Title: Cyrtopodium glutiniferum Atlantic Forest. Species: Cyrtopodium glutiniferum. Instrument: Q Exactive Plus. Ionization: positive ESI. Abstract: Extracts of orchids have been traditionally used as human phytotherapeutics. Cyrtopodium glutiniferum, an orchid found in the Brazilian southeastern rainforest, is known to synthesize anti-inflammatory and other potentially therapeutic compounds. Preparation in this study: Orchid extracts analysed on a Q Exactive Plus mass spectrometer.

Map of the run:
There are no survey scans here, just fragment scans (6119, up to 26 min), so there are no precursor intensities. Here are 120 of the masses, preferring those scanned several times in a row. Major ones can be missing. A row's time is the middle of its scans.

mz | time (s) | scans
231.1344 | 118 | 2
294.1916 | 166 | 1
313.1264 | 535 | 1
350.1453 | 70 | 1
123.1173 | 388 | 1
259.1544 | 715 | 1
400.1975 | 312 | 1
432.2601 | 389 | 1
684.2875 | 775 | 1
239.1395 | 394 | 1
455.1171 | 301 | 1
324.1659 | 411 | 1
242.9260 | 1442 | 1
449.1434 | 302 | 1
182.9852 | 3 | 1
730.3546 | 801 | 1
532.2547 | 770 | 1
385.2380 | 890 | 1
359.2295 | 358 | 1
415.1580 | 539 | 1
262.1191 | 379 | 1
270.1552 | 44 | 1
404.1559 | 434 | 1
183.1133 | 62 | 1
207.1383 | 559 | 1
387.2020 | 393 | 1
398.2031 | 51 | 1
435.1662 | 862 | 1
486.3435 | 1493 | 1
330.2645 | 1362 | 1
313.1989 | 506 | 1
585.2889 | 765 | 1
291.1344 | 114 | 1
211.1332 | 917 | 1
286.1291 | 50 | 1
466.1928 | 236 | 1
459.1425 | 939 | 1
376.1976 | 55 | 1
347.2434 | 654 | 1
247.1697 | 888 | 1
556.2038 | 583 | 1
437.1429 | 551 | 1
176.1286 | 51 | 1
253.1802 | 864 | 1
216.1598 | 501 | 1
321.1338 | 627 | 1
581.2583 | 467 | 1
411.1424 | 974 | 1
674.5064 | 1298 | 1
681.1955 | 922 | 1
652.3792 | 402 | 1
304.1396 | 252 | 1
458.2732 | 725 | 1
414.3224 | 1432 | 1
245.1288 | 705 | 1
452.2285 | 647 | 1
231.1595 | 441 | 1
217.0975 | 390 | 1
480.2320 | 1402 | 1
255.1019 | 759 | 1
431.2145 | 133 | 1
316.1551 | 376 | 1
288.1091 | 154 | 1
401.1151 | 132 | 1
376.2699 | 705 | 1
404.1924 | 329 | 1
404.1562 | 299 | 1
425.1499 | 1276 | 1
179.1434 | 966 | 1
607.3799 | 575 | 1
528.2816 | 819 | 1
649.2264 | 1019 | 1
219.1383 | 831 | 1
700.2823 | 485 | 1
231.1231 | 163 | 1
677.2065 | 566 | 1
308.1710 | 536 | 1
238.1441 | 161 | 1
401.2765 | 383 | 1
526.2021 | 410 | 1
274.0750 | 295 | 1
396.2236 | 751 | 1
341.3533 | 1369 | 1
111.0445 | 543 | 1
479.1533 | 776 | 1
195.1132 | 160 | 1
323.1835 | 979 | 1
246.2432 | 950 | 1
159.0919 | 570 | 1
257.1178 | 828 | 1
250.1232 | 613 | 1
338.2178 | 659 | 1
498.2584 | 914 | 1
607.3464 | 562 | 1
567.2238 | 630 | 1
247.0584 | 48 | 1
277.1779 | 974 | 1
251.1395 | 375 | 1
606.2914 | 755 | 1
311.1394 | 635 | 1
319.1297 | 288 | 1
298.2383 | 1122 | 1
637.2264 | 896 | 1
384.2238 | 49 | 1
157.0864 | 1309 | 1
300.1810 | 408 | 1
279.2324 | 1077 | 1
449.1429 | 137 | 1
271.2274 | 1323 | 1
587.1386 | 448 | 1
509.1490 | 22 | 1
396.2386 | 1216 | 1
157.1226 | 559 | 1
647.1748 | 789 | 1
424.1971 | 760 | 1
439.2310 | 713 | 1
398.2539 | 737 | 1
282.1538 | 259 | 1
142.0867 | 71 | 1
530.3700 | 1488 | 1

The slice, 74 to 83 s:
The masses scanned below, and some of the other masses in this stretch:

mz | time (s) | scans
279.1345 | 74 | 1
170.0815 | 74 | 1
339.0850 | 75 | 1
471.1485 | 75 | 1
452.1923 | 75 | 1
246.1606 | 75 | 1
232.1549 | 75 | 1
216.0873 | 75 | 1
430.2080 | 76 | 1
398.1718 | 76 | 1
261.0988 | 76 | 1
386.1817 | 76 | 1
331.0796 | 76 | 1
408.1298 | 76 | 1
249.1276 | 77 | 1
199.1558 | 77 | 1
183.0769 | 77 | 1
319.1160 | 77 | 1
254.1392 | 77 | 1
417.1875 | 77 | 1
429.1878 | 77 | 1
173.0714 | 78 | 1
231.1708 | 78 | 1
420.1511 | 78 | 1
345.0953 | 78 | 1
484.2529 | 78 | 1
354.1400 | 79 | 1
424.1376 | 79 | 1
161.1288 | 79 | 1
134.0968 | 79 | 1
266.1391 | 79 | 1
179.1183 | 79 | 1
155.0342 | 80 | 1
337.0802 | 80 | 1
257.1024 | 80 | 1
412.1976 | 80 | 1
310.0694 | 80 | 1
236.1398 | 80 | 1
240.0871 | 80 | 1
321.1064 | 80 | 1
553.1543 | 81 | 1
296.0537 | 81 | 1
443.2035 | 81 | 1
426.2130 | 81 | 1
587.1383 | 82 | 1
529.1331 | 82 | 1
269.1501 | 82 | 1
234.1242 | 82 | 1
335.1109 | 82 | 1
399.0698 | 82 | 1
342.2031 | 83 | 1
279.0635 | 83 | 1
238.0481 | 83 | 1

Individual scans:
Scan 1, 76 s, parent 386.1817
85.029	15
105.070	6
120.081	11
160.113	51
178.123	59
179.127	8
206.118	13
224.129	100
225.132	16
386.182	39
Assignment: C18H28NO8+; most likely C18H27NO8 as [M+H]+. No structure assigned. Class: Carboxylic acids and derivatives.
Structure candidates for C18H27NO8 [M+H]+, most likely first: CC(CNC(Cc1ccccc1)C(=O)O)OC1OC(CO)C(O)C(O)C1O (in silico) (0.21); not listed (0.79)
Assigned peaks: m/z 85.029 C4H5O2+; m/z 105.070 C8H9+; m/z 120.081 C8H10N+; m/z 160.113 C11H14N+; m/z 178.123 C11H16NO+; m/z 206.118 C12H16NO2+ loss of C6H12O6; m/z 224.129 C12H18NO3+ loss of C6H10O5; m/z 386.182 precursor

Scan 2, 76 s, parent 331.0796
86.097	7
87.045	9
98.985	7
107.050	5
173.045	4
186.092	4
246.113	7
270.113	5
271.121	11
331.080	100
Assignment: Low-mass fragments fit 107.050 C7H7O+, 87.045 C4H7O2+, 86.097 C5H12N+.

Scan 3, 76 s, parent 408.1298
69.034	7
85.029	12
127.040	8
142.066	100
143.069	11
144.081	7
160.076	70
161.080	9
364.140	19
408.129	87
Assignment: C19H22NO9+; most likely C19H21NO9 as [M+H]+. No structure assigned.
Structure candidates for C19H21NO9 [M+H]+, most likely first: O=C(O)CC(=O)OCC1OC(OCc2cnc3ccccc3c2)C(O)C(O)C1O (in silico) (0.06); O=C(O)CC(=O)OCC1OC(OCc2ccc3cccnc3c2)C(O)C(O)C1O (in silico) (0.04); not listed (0.90)
Assigned peaks: m/z 69.034 C4H5O+; m/z 85.029 C4H5O2+; m/z 127.040 C6H7O3+; m/z 142.066 C10H8N+; m/z 144.081 C10H10N+; m/z 160.076 C10H10NO+; m/z 364.140 C18H22NO7+ loss of CO2; m/z 408.129 precursor

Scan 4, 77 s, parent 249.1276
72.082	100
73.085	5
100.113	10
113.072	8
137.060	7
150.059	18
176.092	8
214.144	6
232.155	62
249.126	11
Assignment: C10H21N2O3S+; most likely C10H20N2O3S as [M+H]+. No structure assigned. Class: Carboxylic acids and derivatives.
Structure candidates for C10H20N2O3S [M+H]+, most likely first: CSCCC(NC(=O)C(N)C(C)C)C(=O)O (0.19); not listed (0.81)
Assigned peaks: m/z 72.082 C4H10N+ loss of C6H11NO3S; m/z 100.113 C6H14N+ loss of C4H7NO3S; m/z 113.072 C5H9N2O+ loss of C5H12O2S; m/z 137.060 C8H9O2+; m/z 150.059 C5H12NO2S+ loss of C5H9NO; m/z 249.126 precursor

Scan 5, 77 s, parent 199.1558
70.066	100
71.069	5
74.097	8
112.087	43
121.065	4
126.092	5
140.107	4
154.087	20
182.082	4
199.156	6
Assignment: Ion formula C9H19N4O+; adduct and structure open.
Assigned peaks: m/z 70.066 C4H8N+ loss of C5H11N3O; m/z 74.097 C4H12N+ loss of C5H7N3O; m/z 112.087 C5H10N3+ loss of C4H9NO; m/z 126.092 C7H12NO+ loss of C2H7N3; m/z 140.107 C8H14NO+ loss of CH5N3; m/z 199.156 precursor

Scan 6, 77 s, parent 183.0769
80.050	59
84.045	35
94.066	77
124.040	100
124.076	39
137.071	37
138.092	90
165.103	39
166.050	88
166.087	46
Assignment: C8H11N2O3+; most likely C8H10N2O3 as [M+H]+. No structure assigned.
Assigned peaks: m/z 80.050 C5H6N+ loss of C3H5NO3; m/z 84.045 C4H6NO+ loss of C4H5NO2; m/z 94.066 C6H8N+ loss of C2H3NO3; m/z 124.040 C6H6NO2+ loss of C2H5NO; m/z 124.076 C7H10NO+ loss of CHNO2; m/z 137.071 C7H9N2O+ loss of CH2O2; m/z 166.050 C8H8NO3+ loss of NH3

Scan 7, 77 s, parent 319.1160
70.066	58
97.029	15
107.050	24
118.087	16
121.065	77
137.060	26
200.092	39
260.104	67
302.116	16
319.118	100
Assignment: Low-mass fragments fit 121.065 C8H9O+, 118.087 C5H12NO2+, 107.050 C7H7O+, 97.029 C5H5O2+, 70.066 C4H8N+.

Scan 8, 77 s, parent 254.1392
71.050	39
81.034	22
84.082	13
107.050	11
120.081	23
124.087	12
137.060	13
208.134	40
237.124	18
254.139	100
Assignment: C13H20NO4+; most likely C13H19NO4 as [M+H]+. No structure assigned.
Assigned peaks: m/z 71.050 C4H7O+ loss of C9H13NO3; m/z 81.034 C5H5O+ loss of C8H15NO3; m/z 84.082 C5H10N+ loss of C8H10O4; m/z 107.050 C7H7O+ loss of C6H13NO3; m/z 120.081 C8H10N+ loss of C5H10O4; m/z 137.060 C8H9O2+ loss of C5H11NO2; m/z 208.134 C12H18NO2+ loss of CH2O2; m/z 254.139 precursor

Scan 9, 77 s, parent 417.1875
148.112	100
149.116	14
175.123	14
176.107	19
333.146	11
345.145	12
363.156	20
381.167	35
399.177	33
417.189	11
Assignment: Neutral losses: H2O to 399.177, 2 H2O to 381.167, 3 H2O to 363.156. Ranked ion formulas (unconfirmed): C18H29N2O9+ 0.81. The first would be C18H28N2O9 as [M+H]+. If C18H29N2O9+: fragments: 399.177 C18H27N2O8+, 381.167 C18H25N2O7+, 345.145 C18H21N2O5+, 333.146 C17H21N2O5+, 176.107 C11H14NO+, 175.123 C11H15N2+, 148.112 C10H14N+.

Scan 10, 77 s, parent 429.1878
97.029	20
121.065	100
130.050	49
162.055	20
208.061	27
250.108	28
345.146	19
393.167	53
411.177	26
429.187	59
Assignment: C19H29N2O9+; most likely C19H28N2O9 as [M+H]+. No structure assigned.
Assigned peaks: m/z 97.029 C5H5O2+; m/z 121.065 C8H9O+; m/z 130.050 C5H8NO3+; m/z 162.055 C9H8NO2+; m/z 208.061 C10H10NO4+; m/z 250.108 C13H16NO4+ loss of C6H13NO5; m/z 345.146 C18H21N2O5+; m/z 393.167 C19H25N2O7+ loss of 2 H2O; m/z 411.177 C19H27N2O8+ loss of H2O; m/z 429.187 precursor

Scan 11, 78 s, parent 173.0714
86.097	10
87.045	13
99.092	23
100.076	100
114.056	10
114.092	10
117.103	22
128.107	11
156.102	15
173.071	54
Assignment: Best ion formula, uncertain: C10H9N2O+. Another ion of the same compound would help confirm this. Some main peaks are unassigned, so the spectrum may be mixed.

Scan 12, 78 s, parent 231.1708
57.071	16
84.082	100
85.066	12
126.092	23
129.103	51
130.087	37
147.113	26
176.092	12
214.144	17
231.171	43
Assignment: C11H23N2O3+; most likely C11H22N2O3 as [M+H]+. No structure assigned. Class: Carboxylic acids and derivatives.
Structure candidates for C11H22N2O3 [M+H]+, most likely first: 6-amino-2-(3-methylbutanoylamino)hexanoic acid, CC(C)CC(=O)NC(CCCCN)C(=O)O (0.12); Lys-C5:0, CCCCC(=O)NC(CCCCN)C(=O)O (in silico) (0.12); 2-amino-6-(pentanoylamino)hexanoic acid, CCCCC(=O)NCCCCC(N)C(=O)O (in silico) (0.03); not listed (0.73)
Assigned peaks: m/z 57.071 C4H9+ loss of C7H14N2O3; m/z 84.082 C5H10N+ loss of C6H13NO3; m/z 85.066 C5H9O+ loss of C6H14N2O2; m/z 126.092 C7H12NO+ loss of C4H11NO2; m/z 129.103 C6H13N2O+ loss of C5H10O2; m/z 130.087 C6H12NO2+ loss of C5H11NO; m/z 147.113 C6H15N2O2+ loss of C5H8O; m/z 214.144 C11H20NO3+ loss of NH3; m/z 231.171 precursor

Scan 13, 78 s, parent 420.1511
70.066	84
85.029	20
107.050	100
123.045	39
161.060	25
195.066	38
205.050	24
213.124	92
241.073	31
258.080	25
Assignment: Best ion formula, uncertain: C17H26NO11+.
Assigned peaks: m/z 85.029 C4H5O2+; m/z 107.050 C7H7O+; m/z 123.045 C7H7O2+; m/z 161.060 C10H9O2+; m/z 195.066 C10H11O4+; m/z 205.050 C11H9O4+; m/z 241.073 C11H13O6+ loss of C6H13NO5

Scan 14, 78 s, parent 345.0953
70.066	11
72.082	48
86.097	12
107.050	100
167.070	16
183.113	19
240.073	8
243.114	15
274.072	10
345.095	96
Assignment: Low-mass fragments fit 107.050 C7H7O+, 86.097 C5H12N+, 72.082 C4H10N+, 70.066 C4H8N+.

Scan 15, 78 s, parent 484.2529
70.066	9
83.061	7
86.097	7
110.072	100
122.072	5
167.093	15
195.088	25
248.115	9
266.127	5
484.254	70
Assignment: Best ion formula, uncertain: C20H34N7O7+.
Assigned peaks: m/z 70.066 C4H8N+; m/z 83.061 C4H7N2+; m/z 86.097 C5H12N+; m/z 110.072 C5H8N3+; m/z 122.072 C6H8N3+; m/z 195.088 C8H11N4O2+; m/z 248.115 C11H14N5O2+; m/z 266.127 C11H16N5O3+; m/z 484.254 precursor

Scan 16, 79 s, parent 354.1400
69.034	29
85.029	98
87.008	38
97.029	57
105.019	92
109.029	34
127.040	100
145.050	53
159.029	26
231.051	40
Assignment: C13H24NO10+; most likely C13H20O10 as [M+NH4]+. No structure assigned.
Assigned peaks: m/z 69.034 C4H5O+; m/z 85.029 C4H5O2+; m/z 87.008 C3H3O3+; m/z 97.029 C5H5O2+; m/z 105.019 C3H5O4+; m/z 109.029 C6H5O2+; m/z 127.040 C6H7O3+; m/z 145.050 C6H9O4+; m/z 159.029 C6H7O5+ loss of C7H17NO5

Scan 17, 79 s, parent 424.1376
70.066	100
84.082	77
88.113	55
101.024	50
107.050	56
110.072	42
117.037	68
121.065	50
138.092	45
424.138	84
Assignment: Comes out with scan 1, and the two masses fit one molecule, C18H27NO8, as [M+H]+ there and [M+K]+ here. The ion is then C18H27KNO8+.
Assigned peaks: m/z 70.066 C4H8N+; m/z 84.082 C5H10N+; m/z 88.113 C5H14N+; m/z 101.024 C4H5O3+; m/z 107.050 C7H7O+; m/z 121.065 C8H9O+; m/z 138.092 C8H12NO+; m/z 424.138 precursor

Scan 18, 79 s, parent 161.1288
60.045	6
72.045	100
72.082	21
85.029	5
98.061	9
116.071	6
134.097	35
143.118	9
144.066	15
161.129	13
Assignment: Ion formula C7H17N2O2+; adduct and structure open. Class: Organic carbonic acids and derivatives.
Assigned peaks: m/z 60.045 C2H6NO+ loss of C5H11NO; m/z 72.045 C3H6NO+ loss of C4H11NO; m/z 72.082 C4H10N+ loss of C3H7NO2; m/z 85.029 C4H5O2+; m/z 98.061 C5H8NO+; m/z 116.071 C5H10NO2+ loss of C2H7N; m/z 143.118 C7H15N2O+ loss of H2O; m/z 161.129 precursor

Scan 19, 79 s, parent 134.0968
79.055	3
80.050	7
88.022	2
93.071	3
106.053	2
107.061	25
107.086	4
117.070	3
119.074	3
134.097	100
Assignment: Ion formula C9H12N+; adduct and structure open.

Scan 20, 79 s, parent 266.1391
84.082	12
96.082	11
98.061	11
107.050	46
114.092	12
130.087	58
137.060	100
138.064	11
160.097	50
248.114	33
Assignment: Ion formula C14H20NO4+; adduct and structure open.
Assigned peaks: m/z 84.082 C5H10N+ loss of C9H10O4; m/z 96.082 C6H10N+ loss of C8H10O4; m/z 98.061 C5H8NO+ loss of C9H12O3; m/z 107.050 C7H7O+ loss of C7H13NO3; m/z 114.092 C6H12NO+ loss of C8H8O3; m/z 130.087 C6H12NO2+ loss of C8H8O2; m/z 137.060 C8H9O2+ loss of C6H11NO2; m/z 160.097 C7H14NO3+ loss of C7H6O

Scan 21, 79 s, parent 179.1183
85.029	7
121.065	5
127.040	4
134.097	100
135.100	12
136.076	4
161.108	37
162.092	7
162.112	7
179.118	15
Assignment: Ion formula C10H15N2O+; adduct and structure open.
Assigned peaks: m/z 121.065 C8H9O+ loss of C2H6N2; m/z 134.097 C9H12N+ loss of CH3NO; m/z 161.108 C10H13N2+ loss of H2O; m/z 162.092 C10H12NO+ loss of NH3; m/z 179.118 precursor

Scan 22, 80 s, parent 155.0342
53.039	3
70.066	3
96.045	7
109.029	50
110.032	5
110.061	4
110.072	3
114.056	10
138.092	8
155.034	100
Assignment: C7H7O4+; most likely C7H6O4 as [M+H]+. No structure assigned.
Assigned peaks: m/z 53.039 C4H5+ loss of C3H2O4; m/z 109.029 C6H5O2+ loss of CH2O2; m/z 155.034 precursor

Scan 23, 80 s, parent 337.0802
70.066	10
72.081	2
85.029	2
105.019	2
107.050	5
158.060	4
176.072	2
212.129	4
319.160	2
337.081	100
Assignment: Low-mass fragments fit 158.060 C10H8NO+, 107.050 C7H7O+, 105.019 C3H5O4+, 85.029 C4H5O2+, 72.081 C4H10N+.

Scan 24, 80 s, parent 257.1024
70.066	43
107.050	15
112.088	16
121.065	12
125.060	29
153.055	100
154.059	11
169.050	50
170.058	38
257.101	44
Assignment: Neutral losses: C5H8O4 to 125.060. Low-mass fragments fit 153.055 C8H9O3+, 125.060 C7H9O2+, 121.065 C8H9O+, 112.088 C5H10N3+, 107.050 C7H7O+, 70.066 C4H8N+.

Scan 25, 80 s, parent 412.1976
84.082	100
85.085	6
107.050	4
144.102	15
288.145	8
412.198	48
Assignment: Best ion formula, uncertain: C20H30NO8+.
Assigned peaks: m/z 84.082 C5H10N+; m/z 107.050 C7H7O+; m/z 144.102 C7H14NO2+; m/z 288.145 C13H22NO6+ loss of C7H8O2; m/z 412.198 precursor

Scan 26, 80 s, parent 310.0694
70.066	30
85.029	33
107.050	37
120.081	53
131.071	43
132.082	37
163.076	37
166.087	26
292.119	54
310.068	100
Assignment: Low-mass fragments fit 132.082 C9H10N+, 131.071 C6H11O3+, 120.081 C8H10N+, 107.050 C7H7O+, 85.029 C4H5O2+, 70.066 C4H8N+.

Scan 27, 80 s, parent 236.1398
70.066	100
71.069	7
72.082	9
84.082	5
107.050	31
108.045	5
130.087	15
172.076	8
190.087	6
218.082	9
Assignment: Ion formula C12H18N3O2+; adduct and structure open.
Assigned peaks: m/z 70.066 C4H8N+ loss of C8H10N2O2; m/z 72.082 C4H10N+ loss of C8H8N2O2; m/z 84.082 C5H10N+ loss of C7H8N2O2; m/z 107.050 C7H7O+ loss of C5H11N3O; m/z 108.045 C6H6NO+ loss of C6H12N2O; m/z 130.087 C6H12NO2+ loss of C6H6N2; m/z 172.076 C11H10NO+; m/z 190.087 C11H12NO2+ loss of CH6N2

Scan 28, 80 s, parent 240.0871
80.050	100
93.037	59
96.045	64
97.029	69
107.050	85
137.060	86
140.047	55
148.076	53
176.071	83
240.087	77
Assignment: Ion formula C11H14NO5+; adduct and structure open.
Assigned peaks: m/z 80.050 C5H6N+ loss of C6H8O5; m/z 96.045 C5H6NO+ loss of C6H8O4; m/z 97.029 C5H5O2+ loss of C6H9NO3; m/z 107.050 C7H7O+ loss of C4H7NO4; m/z 137.060 C8H9O2+ loss of C3H5NO3; m/z 140.047 C7H8O3+•; m/z 148.076 C9H10NO+ loss of C2H4O4; m/z 176.071 C10H10NO2+ loss of CH2O2 + H2O; m/z 240.087 precursor

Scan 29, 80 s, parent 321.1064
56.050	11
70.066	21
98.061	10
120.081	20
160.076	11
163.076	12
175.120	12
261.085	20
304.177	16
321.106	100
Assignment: Low-mass fragments fit 160.076 C10H10NO+, 120.081 C8H10N+, 98.061 C5H8NO+, 70.066 C4H8N+.

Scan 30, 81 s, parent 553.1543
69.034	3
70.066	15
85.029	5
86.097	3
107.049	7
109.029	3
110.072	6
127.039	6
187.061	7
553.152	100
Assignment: Low-mass fragments fit 127.039 C6H7O3+, 110.072 C5H8N3+, 109.029 C6H5O2+, 107.049 C7H7O+, 86.097 C5H12N+, 85.029 C4H5O2+, 69.034 C4H5O+.

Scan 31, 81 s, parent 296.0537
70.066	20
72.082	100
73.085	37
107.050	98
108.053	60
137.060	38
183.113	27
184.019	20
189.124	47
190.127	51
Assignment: Low-mass fragments fit 107.050 C7H7O+, 72.082 C4H10N+, 70.066 C4H8N+.

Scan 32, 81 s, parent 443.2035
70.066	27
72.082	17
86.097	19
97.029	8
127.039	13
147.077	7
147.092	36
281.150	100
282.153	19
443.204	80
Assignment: Neutral losses: C6H10O5 to 281.150. Low-mass fragments fit 147.077 C5H11N2O3+, 127.039 C6H7O3+, 97.029 C5H5O2+, 86.097 C5H12N+, 72.082 C4H10N+, 70.066 C4H8N+.

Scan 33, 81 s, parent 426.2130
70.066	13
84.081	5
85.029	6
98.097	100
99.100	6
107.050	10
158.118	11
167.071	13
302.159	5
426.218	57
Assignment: Ranked ion formulas (unconfirmed): C21H32NO8+ 0.78. If C21H32NO8+: fragments: 167.071 C9H11O3+, 158.118 C8H16NO2+, 107.050 C7H7O+, 85.029 C4H5O2+.

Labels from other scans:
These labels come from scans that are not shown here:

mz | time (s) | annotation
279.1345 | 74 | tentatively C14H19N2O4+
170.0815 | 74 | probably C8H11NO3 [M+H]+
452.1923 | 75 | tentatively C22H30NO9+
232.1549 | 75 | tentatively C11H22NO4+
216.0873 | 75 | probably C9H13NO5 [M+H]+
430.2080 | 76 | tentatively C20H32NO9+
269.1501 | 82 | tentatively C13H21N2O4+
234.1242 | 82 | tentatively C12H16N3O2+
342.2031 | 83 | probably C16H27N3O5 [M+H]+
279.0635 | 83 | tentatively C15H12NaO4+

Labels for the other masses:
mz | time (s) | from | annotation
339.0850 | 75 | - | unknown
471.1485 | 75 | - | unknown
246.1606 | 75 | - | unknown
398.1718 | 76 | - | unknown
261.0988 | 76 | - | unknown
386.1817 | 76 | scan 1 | probably C18H27NO8 [M+H]+
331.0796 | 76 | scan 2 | unknown
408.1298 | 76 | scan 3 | probably C19H21NO9 [M+H]+
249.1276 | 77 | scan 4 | probably C10H20N2O3S [M+H]+
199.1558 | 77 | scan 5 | C9H19N4O+
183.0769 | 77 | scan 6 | probably C8H10N2O3 [M+H]+
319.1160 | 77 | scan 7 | unknown
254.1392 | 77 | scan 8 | probably C13H19NO4 [M+H]+
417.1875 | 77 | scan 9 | unknown
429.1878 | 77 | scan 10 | probably C19H28N2O9 [M+H]+
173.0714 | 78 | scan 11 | tentatively C10H9N2O+ (the spectrum may be mixed)
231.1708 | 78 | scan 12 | probably C11H22N2O3 [M+H]+
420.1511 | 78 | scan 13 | tentatively C17H26NO11+
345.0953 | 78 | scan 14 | unknown
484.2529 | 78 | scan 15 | tentatively C20H34N7O7+
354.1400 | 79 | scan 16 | probably C13H20O10 [M+NH4]+
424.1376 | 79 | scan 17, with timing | probably [M+K]+ of the molecule that gives 386.1817 (C18H27NO8)
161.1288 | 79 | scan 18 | C7H17N2O2+
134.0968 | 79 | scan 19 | probably C9H12N+
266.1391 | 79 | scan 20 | C14H20NO4+
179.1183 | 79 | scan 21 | C10H15N2O+
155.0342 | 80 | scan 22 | probably C7H6O4 [M+H]+
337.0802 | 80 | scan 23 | unknown
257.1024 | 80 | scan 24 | unknown
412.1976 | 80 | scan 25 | tentatively C20H30NO8+
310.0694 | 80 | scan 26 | unknown
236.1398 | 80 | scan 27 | C12H18N3O2+
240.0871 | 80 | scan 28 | C11H14NO5+
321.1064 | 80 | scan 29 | unknown
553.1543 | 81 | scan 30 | unknown
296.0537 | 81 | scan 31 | unknown
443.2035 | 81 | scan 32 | unknown
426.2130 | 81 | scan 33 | unknown
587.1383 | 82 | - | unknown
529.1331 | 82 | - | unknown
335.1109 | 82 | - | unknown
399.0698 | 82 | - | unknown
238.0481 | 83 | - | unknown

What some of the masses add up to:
- At 76 s, 2 masses probably come from one molecule, C18H27NO8: 386.1817 [M+H]+ and 424.1376 [M+K]+.